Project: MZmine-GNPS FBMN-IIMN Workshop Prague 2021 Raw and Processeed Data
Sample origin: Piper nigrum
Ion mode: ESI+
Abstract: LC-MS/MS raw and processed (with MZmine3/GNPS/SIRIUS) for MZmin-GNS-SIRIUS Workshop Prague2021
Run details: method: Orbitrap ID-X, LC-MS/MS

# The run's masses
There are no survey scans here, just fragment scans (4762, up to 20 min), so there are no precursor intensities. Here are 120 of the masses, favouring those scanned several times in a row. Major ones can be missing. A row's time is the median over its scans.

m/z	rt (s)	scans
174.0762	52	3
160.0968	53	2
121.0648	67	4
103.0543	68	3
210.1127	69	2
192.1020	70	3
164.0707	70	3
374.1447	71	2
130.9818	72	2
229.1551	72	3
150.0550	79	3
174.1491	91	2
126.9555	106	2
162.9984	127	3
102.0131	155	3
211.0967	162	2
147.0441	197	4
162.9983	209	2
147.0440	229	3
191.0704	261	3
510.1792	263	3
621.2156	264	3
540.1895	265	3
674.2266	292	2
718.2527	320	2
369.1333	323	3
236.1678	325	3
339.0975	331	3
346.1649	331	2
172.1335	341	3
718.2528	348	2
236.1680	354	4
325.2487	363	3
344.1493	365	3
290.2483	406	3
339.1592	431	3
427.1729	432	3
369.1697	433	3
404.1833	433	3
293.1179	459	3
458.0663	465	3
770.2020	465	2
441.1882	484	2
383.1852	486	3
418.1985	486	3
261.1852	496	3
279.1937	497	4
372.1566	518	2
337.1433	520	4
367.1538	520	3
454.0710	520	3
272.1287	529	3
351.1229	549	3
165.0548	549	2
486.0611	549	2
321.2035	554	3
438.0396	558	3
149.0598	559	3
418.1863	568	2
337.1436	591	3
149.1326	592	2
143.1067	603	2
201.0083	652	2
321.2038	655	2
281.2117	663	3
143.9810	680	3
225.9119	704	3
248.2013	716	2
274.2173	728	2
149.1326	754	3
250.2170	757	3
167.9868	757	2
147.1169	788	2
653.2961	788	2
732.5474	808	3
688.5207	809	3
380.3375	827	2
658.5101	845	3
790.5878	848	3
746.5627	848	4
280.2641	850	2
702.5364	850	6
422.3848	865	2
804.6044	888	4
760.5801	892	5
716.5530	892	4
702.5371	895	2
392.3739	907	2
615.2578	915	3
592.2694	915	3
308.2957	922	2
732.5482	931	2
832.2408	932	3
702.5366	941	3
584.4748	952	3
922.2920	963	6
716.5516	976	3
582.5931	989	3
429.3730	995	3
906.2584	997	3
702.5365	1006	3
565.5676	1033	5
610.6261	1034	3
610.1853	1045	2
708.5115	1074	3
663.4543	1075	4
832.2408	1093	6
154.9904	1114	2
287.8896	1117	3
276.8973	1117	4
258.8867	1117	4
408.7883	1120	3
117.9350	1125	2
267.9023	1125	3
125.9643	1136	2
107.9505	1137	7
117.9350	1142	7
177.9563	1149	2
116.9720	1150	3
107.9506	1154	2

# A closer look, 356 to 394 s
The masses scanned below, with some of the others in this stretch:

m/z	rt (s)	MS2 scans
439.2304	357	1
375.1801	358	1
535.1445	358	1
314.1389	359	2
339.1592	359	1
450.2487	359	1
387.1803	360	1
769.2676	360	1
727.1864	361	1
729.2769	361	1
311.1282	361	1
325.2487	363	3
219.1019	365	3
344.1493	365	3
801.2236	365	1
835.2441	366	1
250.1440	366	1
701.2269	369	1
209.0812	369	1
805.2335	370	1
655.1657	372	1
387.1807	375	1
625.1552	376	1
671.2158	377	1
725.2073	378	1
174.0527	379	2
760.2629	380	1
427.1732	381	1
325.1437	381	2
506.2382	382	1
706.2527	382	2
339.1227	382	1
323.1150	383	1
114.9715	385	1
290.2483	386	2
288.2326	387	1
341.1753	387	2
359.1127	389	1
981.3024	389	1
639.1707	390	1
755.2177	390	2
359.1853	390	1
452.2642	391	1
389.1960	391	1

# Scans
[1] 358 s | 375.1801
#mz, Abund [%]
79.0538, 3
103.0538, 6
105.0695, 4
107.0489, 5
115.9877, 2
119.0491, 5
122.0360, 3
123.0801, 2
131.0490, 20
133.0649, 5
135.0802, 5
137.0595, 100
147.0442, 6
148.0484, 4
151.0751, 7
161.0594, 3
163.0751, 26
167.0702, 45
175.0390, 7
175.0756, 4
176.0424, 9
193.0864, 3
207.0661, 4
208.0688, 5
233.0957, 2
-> The ion is C21H27O6+. Confidence 1.00.
Chance of each structure: COc1cc(CC(CO)C(CO)Cc2cc(OC)c(O)c(OC)c2)ccc1O as [M+H-H2O]+: 0.18; COc1cc(CC2COCC2Cc2cc(OC)c(O)c(OC)c2)ccc1O as [M+H]+ (in silico): 0.04; other: 0.78
Peak formulas, by exact mass: 175.0756 = C11H11O2+; 175.0390 = C10H7O3+; 167.0702 = C9H11O3+; 163.0751 = C10H11O2+; 151.0751 = C9H11O2+; 147.0442 = C9H7O2+; 137.0595 = C8H9O2+; 135.0802 = C9H11O+; 133.0649 = C9H9O+; 131.0490 = C9H7O+; 119.0491 = C8H7O+; 107.0489 = C7H7O+; 105.0695 = C8H9+; 103.0538 = C8H7+

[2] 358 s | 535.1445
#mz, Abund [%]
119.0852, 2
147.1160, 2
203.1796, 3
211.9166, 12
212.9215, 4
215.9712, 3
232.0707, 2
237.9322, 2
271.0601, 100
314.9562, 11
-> Likely formula C25H26O13 ([M+H]+, ion C25H27O13+). Confidence 0.84.
Peak formulas, by exact mass: 271.0601 = C15H11O5+

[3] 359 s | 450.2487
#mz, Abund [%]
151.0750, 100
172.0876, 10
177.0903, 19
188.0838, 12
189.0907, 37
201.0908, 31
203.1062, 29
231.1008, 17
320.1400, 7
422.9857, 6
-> Likely formula C24H32O7 ([M+NH4]+, ion C24H36NO7+). Confidence 0.98. Class: Furanoid lignans.
Chance of each structure for C24H32O7 [M+NH4]+: CCOC(c1ccc(OC)c(OC)c1)C1COC(c2ccc(OC)c(OC)c2)C1CO (in silico): 0.07; 2,5-bis(3,4-dimethoxyphenyl)-3,4-bis(methoxymethyl)oxolane, COCC1C(c2ccc(OC)c(OC)c2)OC(c2ccc(OC)c(OC)c2)C1COC: 0.06; COCC1C(c2ccc(OC)c(OC)c2)c2cc(OC)c(OC)cc2CC1(O)COC: 0.03; other: 0.84
Peak formulas, by exact mass: 231.1008 = C14H15O3+; 203.1062 = C13H15O2+; 201.0908 = C13H13O2+; 189.0907 = C12H13O2+; 177.0903 = C11H13O2+; 151.0750 = C9H11O2+

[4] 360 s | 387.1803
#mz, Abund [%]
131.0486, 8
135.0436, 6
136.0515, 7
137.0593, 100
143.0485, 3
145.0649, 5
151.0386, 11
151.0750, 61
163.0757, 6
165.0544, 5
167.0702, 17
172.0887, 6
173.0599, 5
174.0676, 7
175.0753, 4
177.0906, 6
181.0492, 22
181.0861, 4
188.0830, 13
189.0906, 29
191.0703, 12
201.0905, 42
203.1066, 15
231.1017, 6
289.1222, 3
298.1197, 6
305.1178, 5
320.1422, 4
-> The ion is C22H27O6+. Confidence 1.00.
Peak formulas, by exact mass: 231.1017 = C14H15O3+; 203.1066 = C13H15O2+; 201.0905 = C13H13O2+; 191.0703 = C11H11O3+; 189.0906 = C12H13O2+; 188.0830 = C12H12O2+•; 181.0861 = C10H13O3+; 181.0492 = C9H9O4+; 177.0906 = C11H13O2+; 173.0599 = C11H9O2+; 167.0702 = C9H11O3+; 165.0544 = C9H9O3+; 163.0757 = C10H11O2+; 151.0750 = C9H11O2+; 151.0386 = C8H7O3+; 145.0649 = C10H9O+; 137.0593 = C8H9O2+; 135.0436 = C8H7O2+; 131.0486 = C9H7O+

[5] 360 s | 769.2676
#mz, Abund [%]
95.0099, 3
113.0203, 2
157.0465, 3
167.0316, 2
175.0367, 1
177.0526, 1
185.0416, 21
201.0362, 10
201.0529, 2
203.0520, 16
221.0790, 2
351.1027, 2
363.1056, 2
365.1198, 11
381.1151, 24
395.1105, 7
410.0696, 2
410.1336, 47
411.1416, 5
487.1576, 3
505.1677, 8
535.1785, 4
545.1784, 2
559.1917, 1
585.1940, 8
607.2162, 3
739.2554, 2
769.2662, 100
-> Likely formula C37H46O16 ([M+Na]+, ion C37H46NaO16+). Confidence 0.98. Class: Lignan glycosides.
Peak formulas, by exact mass: 769.2662 = C37H46NaO16+ precursor; 739.2554 = C36H44NaO15+ (loss of CH2O); 607.2162 = C33H35O11+; 381.1151 = C16H22NaO9+; 365.1198 = C16H22NaO8+; 351.1027 = C15H20NaO8+; 203.0520 = C6H12NaO6+; 201.0362 = C6H10NaO6+; 185.0416 = C6H10NaO5+; 157.0465 = C5H10NaO4+; 113.0203 = C3H6NaO3+; 95.0099 = C3H4NaO2+

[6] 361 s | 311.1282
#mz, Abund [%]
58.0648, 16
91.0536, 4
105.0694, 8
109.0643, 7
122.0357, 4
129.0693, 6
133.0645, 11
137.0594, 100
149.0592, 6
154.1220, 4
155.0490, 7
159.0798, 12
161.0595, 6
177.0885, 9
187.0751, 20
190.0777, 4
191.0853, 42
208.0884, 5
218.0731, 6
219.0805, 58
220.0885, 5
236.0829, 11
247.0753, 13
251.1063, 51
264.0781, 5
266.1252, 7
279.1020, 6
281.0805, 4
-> The ion is C19H19O4+. Confidence 0.98.
Peak formulas, by exact mass: 279.1020 = C18H15O3+ (loss of CH4O); 251.1063 = C17H15O2+ (loss of C2H4O2); 247.0753 = C17H11O2+; 236.0829 = C16H12O2+•; 219.0805 = C16H11O+ (loss of C3H8O3); 191.0853 = C15H11+; 187.0751 = C12H11O2+; 161.0595 = C10H9O2+; 159.0798 = C11H11O+; 155.0490 = C11H7O+; 149.0592 = C9H9O2+; 137.0594 = C8H9O2+; 133.0645 = C9H9O+; 129.0693 = C10H9+; 109.0643 = C7H9O+; 105.0694 = C8H9+

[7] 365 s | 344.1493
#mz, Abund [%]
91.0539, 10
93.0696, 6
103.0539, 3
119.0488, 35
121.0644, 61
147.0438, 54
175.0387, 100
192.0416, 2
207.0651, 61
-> Level 2: N-trans-Sinapoyltyramine | C19H21NO5 | [M+H]+ | COc1cc(C=CC(=O)NCCc2ccc(O)cc2)cc(OC)c1O. Class: Phenylpropanoids and polyketides > Cinnamic acids and derivatives.
Peak formulas, by exact mass: 207.0651 = C11H11O4+ (*C(=O)C=Cc1cc(OC)c(O)c(OC)c1); 175.0387 = C10H7O3+; 147.0438 = C9H7O2+ coumaroyl acylium; 121.0644 = C8H9O+ (*CCc1ccc(O)cc1); 119.0488 = C8H7O+; 103.0539 = C8H7+; 93.0696 = C7H9+; 91.0539 = C7H7+ benzyl/tropylium

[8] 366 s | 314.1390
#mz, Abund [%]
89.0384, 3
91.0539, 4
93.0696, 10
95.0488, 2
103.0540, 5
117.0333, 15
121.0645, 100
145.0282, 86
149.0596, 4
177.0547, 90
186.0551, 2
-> [M+H]+ of feruloyltyramine (C18H19NO4); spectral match. COc1cc(C=CC(O)=NCCc2ccc(O)cc2)ccc1O. Compound class: Benzenoids / Phenols.
Peak formulas, by exact mass: 177.0547 = C10H9O3+; 149.0596 = C9H9O2+ (*C=Cc1ccc(O)c(OC)c1); 145.0282 = C9H5O2+; 121.0645 = C8H9O+ (*CCc1ccc(O)cc1); 117.0333 = C8H5O+; 103.0540 = C8H7+; 95.0488 = C6H7O+ (*c1ccc(O)cc1); 93.0696 = C7H9+; 91.0539 = C7H7+ benzyl/tropylium; 89.0384 = C7H5+

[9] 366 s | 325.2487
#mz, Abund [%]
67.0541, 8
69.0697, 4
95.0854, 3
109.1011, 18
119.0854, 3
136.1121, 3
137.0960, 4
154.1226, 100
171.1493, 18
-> Likely formula C18H32N2O3 ([M+H]+, ion C18H33N2O3+). Confidence 0.86.
Peak formulas, by exact mass: 171.1493 = C9H19N2O+; 154.1226 = C9H16NO+; 137.0960 = C9H13O+; 109.1011 = C8H13+; 67.0541 = C5H7+

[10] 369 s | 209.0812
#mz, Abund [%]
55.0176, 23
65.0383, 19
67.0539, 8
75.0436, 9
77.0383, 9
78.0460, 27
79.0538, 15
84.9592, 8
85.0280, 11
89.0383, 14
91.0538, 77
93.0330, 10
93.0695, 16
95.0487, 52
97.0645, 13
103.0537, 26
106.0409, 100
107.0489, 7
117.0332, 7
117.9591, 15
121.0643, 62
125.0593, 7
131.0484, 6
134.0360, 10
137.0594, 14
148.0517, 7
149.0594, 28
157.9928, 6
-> The ion is C11H13O4+. Confidence 1.00.
Peak formulas, by exact mass: 149.0594 = C9H9O2+ (loss of C2H4O2); 137.0594 = C8H9O2+ (loss of C3H4O2); 131.0484 = C9H7O+ (loss of C2H6O3); 125.0593 = C7H9O2+ (loss of C4H4O2); 121.0643 = C8H9O+ (loss of C3H4O3); 117.0332 = C8H5O+ (loss of C3H8O3); 107.0489 = C7H7O+; 106.0409 = C7H6O+•; 103.0537 = C8H7+; 97.0645 = C6H9O+; 95.0487 = C6H7O+; 93.0695 = C7H9+; 93.0330 = C6H5O+; 91.0538 = C7H7+; 89.0383 = C7H5+; 85.0280 = C4H5O2+; 79.0538 = C6H7+; 78.0460 = C6H6+•; 77.0383 = C6H5+; 75.0436 = C3H7O2+; 67.0539 = C5H7+; 65.0383 = C5H5+; 55.0176 = C3H3O+

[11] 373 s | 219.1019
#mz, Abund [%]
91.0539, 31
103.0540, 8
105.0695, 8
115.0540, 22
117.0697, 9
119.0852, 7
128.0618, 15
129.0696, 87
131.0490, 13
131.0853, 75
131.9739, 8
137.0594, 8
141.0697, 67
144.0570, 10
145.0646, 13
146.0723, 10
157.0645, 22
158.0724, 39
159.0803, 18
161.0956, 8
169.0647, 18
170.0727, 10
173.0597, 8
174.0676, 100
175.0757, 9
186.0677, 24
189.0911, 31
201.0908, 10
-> The ion is C13H15O3+. Confidence 1.00.
Peak formulas, by exact mass: 201.0908 = C13H13O2+ (loss of H2O); 189.0911 = C12H13O2+ (loss of CH2O); 186.0677 = C12H10O2+•; 175.0757 = C11H11O2+ (loss of C2H4O); 174.0676 = C11H10O2+•; 173.0597 = C11H9O2+ (loss of C2H6O); 169.0647 = C12H9O+; 161.0956 = C11H13O+ (loss of C2H2O2); 159.0803 = C11H11O+ (loss of C2H4O2); 158.0724 = C11H10O+•; 157.0645 = C11H9O+ (loss of C2H6O2); 145.0646 = C10H9O+ (loss of C3H6O2); 141.0697 = C11H9+ (loss of C2H6O3); 137.0594 = C8H9O2+ (loss of C5H6O); 131.0853 = C10H11+ (loss of C3H4O3); 131.0490 = C9H7O+ (loss of C4H8O2); 129.0696 = C10H9+ (loss of C3H6O3); 128.0618 = C10H8+•; 119.0852 = C9H11+; 117.0697 = C9H9+; 115.0540 = C9H7+; 105.0695 = C8H9+; 103.0540 = C8H7+; 91.0539 = C7H7+

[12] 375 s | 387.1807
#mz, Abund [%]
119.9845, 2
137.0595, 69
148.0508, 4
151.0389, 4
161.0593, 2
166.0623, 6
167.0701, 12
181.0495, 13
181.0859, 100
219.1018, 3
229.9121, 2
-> The ion is C22H27O6+. Confidence 1.00.
Peak formulas, by exact mass: 181.0859 = C10H13O3+; 181.0495 = C9H9O4+; 167.0701 = C9H11O3+; 137.0595 = C8H9O2+

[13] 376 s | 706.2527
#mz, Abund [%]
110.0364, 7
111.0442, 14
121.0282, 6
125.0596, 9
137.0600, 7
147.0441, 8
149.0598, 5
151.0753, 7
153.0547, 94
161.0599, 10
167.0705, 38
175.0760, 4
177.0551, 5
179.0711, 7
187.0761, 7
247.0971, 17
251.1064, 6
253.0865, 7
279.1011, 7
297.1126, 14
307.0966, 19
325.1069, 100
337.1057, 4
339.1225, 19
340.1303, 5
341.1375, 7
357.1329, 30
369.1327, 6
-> By mass alone: 167.0705 C9H11O3+, 153.0547 C8H9O3+, 151.0753 C9H11O2+, 137.0600 C8H9O2+, 125.0596 C7H9O2+, 111.0442 C6H7O2+.

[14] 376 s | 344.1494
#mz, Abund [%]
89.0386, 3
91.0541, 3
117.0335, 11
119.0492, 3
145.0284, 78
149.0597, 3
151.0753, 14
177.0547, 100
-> Level 2: n-feruloyl-3-methoxytyramine | C19H21NO5 | [M+H]+ | COc1cc(C=CC(O)=NCCc2ccc(O)c(OC)c2)ccc1O. Class: Cinnamic acids and derivatives.
Peak formulas, by exact mass: 177.0547 = C10H9O3+; 151.0753 = C9H11O2+; 149.0597 = C9H9O2+; 145.0284 = C9H5O2+; 119.0492 = C8H7O+; 117.0335 = C8H5O+

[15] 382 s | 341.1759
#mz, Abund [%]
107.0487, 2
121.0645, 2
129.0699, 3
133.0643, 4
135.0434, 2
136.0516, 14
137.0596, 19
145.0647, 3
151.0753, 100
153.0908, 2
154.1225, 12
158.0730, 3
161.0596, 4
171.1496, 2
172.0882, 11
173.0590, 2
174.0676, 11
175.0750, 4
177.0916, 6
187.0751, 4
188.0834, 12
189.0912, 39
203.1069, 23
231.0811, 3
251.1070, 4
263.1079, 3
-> The ion is C21H25O4+. Confidence 0.99.
Peak formulas, by exact mass: 203.1069 = C13H15O2+; 189.0912 = C12H13O2+; 188.0834 = C12H12O2+•; 174.0676 = C11H10O2+•; 172.0882 = C12H12O+•; 151.0753 = C9H11O2+; 137.0596 = C8H9O2+; 136.0516 = C8H8O2+•

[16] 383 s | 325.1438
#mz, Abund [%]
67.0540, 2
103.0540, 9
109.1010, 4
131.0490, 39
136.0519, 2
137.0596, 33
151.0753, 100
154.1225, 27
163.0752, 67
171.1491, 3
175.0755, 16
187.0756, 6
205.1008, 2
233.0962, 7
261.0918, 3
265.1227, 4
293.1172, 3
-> The ion is C20H21O4+. Confidence 1.00.
Peak formulas, by exact mass: 233.0962 = C17H13O+ (loss of C3H8O3); 187.0756 = C12H11O2+; 175.0755 = C11H11O2+; 163.0752 = C10H11O2+; 151.0753 = C9H11O2+; 137.0596 = C8H9O2+; 131.0490 = C9H7O+; 109.1010 = C8H13+; 103.0540 = C8H7+

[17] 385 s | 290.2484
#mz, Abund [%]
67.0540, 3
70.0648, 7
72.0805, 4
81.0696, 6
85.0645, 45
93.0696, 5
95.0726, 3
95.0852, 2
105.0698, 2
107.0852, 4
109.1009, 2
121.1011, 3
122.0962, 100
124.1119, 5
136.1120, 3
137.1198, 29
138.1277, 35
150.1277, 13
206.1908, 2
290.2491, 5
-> Best ion formula, uncertain: C19H32NO+. Confidence 0.66.
Peak formulas, by exact mass: 290.2491 = C19H32NO+ precursor; 150.1277 = C10H16N+; 138.1277 = C9H16N+; 124.1119 = C8H14N+; 122.0962 = C8H12N+; 107.0852 = C8H11+; 93.0696 = C7H9+; 85.0645 = C5H9O+; 81.0696 = C6H9+; 72.0805 = C4H10N+; 70.0648 = C4H8N+

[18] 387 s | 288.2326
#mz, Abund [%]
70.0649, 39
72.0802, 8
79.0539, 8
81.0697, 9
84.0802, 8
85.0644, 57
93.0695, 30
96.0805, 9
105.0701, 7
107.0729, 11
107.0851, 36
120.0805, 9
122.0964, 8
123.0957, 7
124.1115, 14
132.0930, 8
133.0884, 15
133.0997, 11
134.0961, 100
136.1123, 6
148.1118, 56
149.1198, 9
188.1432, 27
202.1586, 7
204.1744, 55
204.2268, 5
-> Best ion formula, uncertain: C19H30NO+. Confidence 0.77.
Chance of each structure for C19H29NO [M+H]+: Gephyrotoxin, C#CC=CCC1CCCC2C1CCC1CCC(CCO)N12: 0.14; CCCC(CCC)C(=CC1=CCC(CC)=CC=N1)C(C)=O: 0.10; 3,7-dimethyl-8-(4-propan-2-ylanilino)octa-2,6-dien-1-ol, CC(=CCO)CCC=C(C)CNc1ccc(C(C)C)cc1: 0.04; other: 0.72
Peak formulas, by exact mass: 204.1744 = C14H22N+ (loss of C5H8O); 202.1586 = C14H20N+ (loss of C5H10O); 188.1432 = C13H18N+; 148.1118 = C10H14N+; 136.1123 = C9H14N+; 134.0961 = C9H12N+; 124.1115 = C8H14N+; 122.0964 = C8H12N+; 120.0805 = C8H10N+; 107.0851 = C8H11+; 107.0729 = C7H9N+•; 105.0701 = C8H9+; 96.0805 = C6H10N+; 93.0695 = C7H9+; 85.0644 = C5H9O+; 84.0802 = C5H10N+; 81.0697 = C6H9+; 79.0539 = C6H7+; 72.0802 = C4H10N+; 70.0649 = C4H8N+

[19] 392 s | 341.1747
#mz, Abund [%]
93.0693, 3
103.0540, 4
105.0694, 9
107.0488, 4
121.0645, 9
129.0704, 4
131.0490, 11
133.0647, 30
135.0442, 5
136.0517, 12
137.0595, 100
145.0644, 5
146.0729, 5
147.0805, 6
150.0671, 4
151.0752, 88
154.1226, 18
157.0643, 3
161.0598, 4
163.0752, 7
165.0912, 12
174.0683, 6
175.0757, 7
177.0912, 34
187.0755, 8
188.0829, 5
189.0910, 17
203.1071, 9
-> The ion is C21H25O4+. Confidence 1.00.
Peak formulas, by exact mass: 189.0910 = C12H13O2+; 187.0755 = C12H11O2+; 177.0912 = C11H13O2+; 175.0757 = C11H11O2+; 165.0912 = C10H13O2+; 163.0752 = C10H11O2+; 151.0752 = C9H11O2+; 147.0805 = C10H11O+; 145.0644 = C10H9O+; 137.0595 = C8H9O2+; 136.0517 = C8H8O2+•; 135.0442 = C8H7O2+; 133.0647 = C9H9O+; 131.0490 = C9H7O+; 129.0704 = C10H9+; 121.0645 = C8H9O+; 107.0488 = C7H7O+; 105.0694 = C8H9+; 103.0540 = C8H7+

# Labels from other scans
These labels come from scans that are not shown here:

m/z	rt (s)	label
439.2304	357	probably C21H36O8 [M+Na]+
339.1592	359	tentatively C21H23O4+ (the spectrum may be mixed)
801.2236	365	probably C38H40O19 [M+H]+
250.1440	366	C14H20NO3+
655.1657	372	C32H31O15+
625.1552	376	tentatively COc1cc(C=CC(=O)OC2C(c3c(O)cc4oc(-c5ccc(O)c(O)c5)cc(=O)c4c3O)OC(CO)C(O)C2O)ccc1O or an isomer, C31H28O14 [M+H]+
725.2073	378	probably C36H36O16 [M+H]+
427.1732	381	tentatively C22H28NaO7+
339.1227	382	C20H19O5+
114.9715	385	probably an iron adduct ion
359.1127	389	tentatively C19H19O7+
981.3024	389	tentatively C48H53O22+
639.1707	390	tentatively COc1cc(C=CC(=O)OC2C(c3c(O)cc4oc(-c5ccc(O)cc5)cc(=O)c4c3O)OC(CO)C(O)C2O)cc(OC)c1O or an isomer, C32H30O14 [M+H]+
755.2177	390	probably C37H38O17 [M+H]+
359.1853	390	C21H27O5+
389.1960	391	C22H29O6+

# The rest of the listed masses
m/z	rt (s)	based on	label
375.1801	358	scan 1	C21H27O6+
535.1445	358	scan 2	probably C25H26O13 [M+H]+
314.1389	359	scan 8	putatively feruloyltyramine, C18H19NO4 [M+H]+
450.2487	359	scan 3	probably C24H32O7 [M+NH4]+
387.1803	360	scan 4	C22H27O6+
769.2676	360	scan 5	probably C37H46O16 [M+Na]+
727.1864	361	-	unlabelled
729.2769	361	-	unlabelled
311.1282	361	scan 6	C19H19O4+
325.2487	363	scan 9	probably C18H32N2O3 [M+H]+
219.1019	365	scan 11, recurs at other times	C13H15O3+ (perhaps background, or a peak's tail)
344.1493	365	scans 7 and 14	putatively N-trans-Sinapoyltyramine, C19H21NO5 [M+H]+
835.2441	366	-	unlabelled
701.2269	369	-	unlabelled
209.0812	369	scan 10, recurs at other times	C11H13O4+ (perhaps background, or a peak's tail)
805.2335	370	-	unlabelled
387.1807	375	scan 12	C22H27O6+
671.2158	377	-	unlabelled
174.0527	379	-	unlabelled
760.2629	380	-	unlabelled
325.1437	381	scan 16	C20H21O4+
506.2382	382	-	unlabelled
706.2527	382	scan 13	unlabelled
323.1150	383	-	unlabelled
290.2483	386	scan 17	tentatively C19H32NO+
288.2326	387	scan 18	tentatively C19H30NO+
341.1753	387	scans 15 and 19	C21H25O4+
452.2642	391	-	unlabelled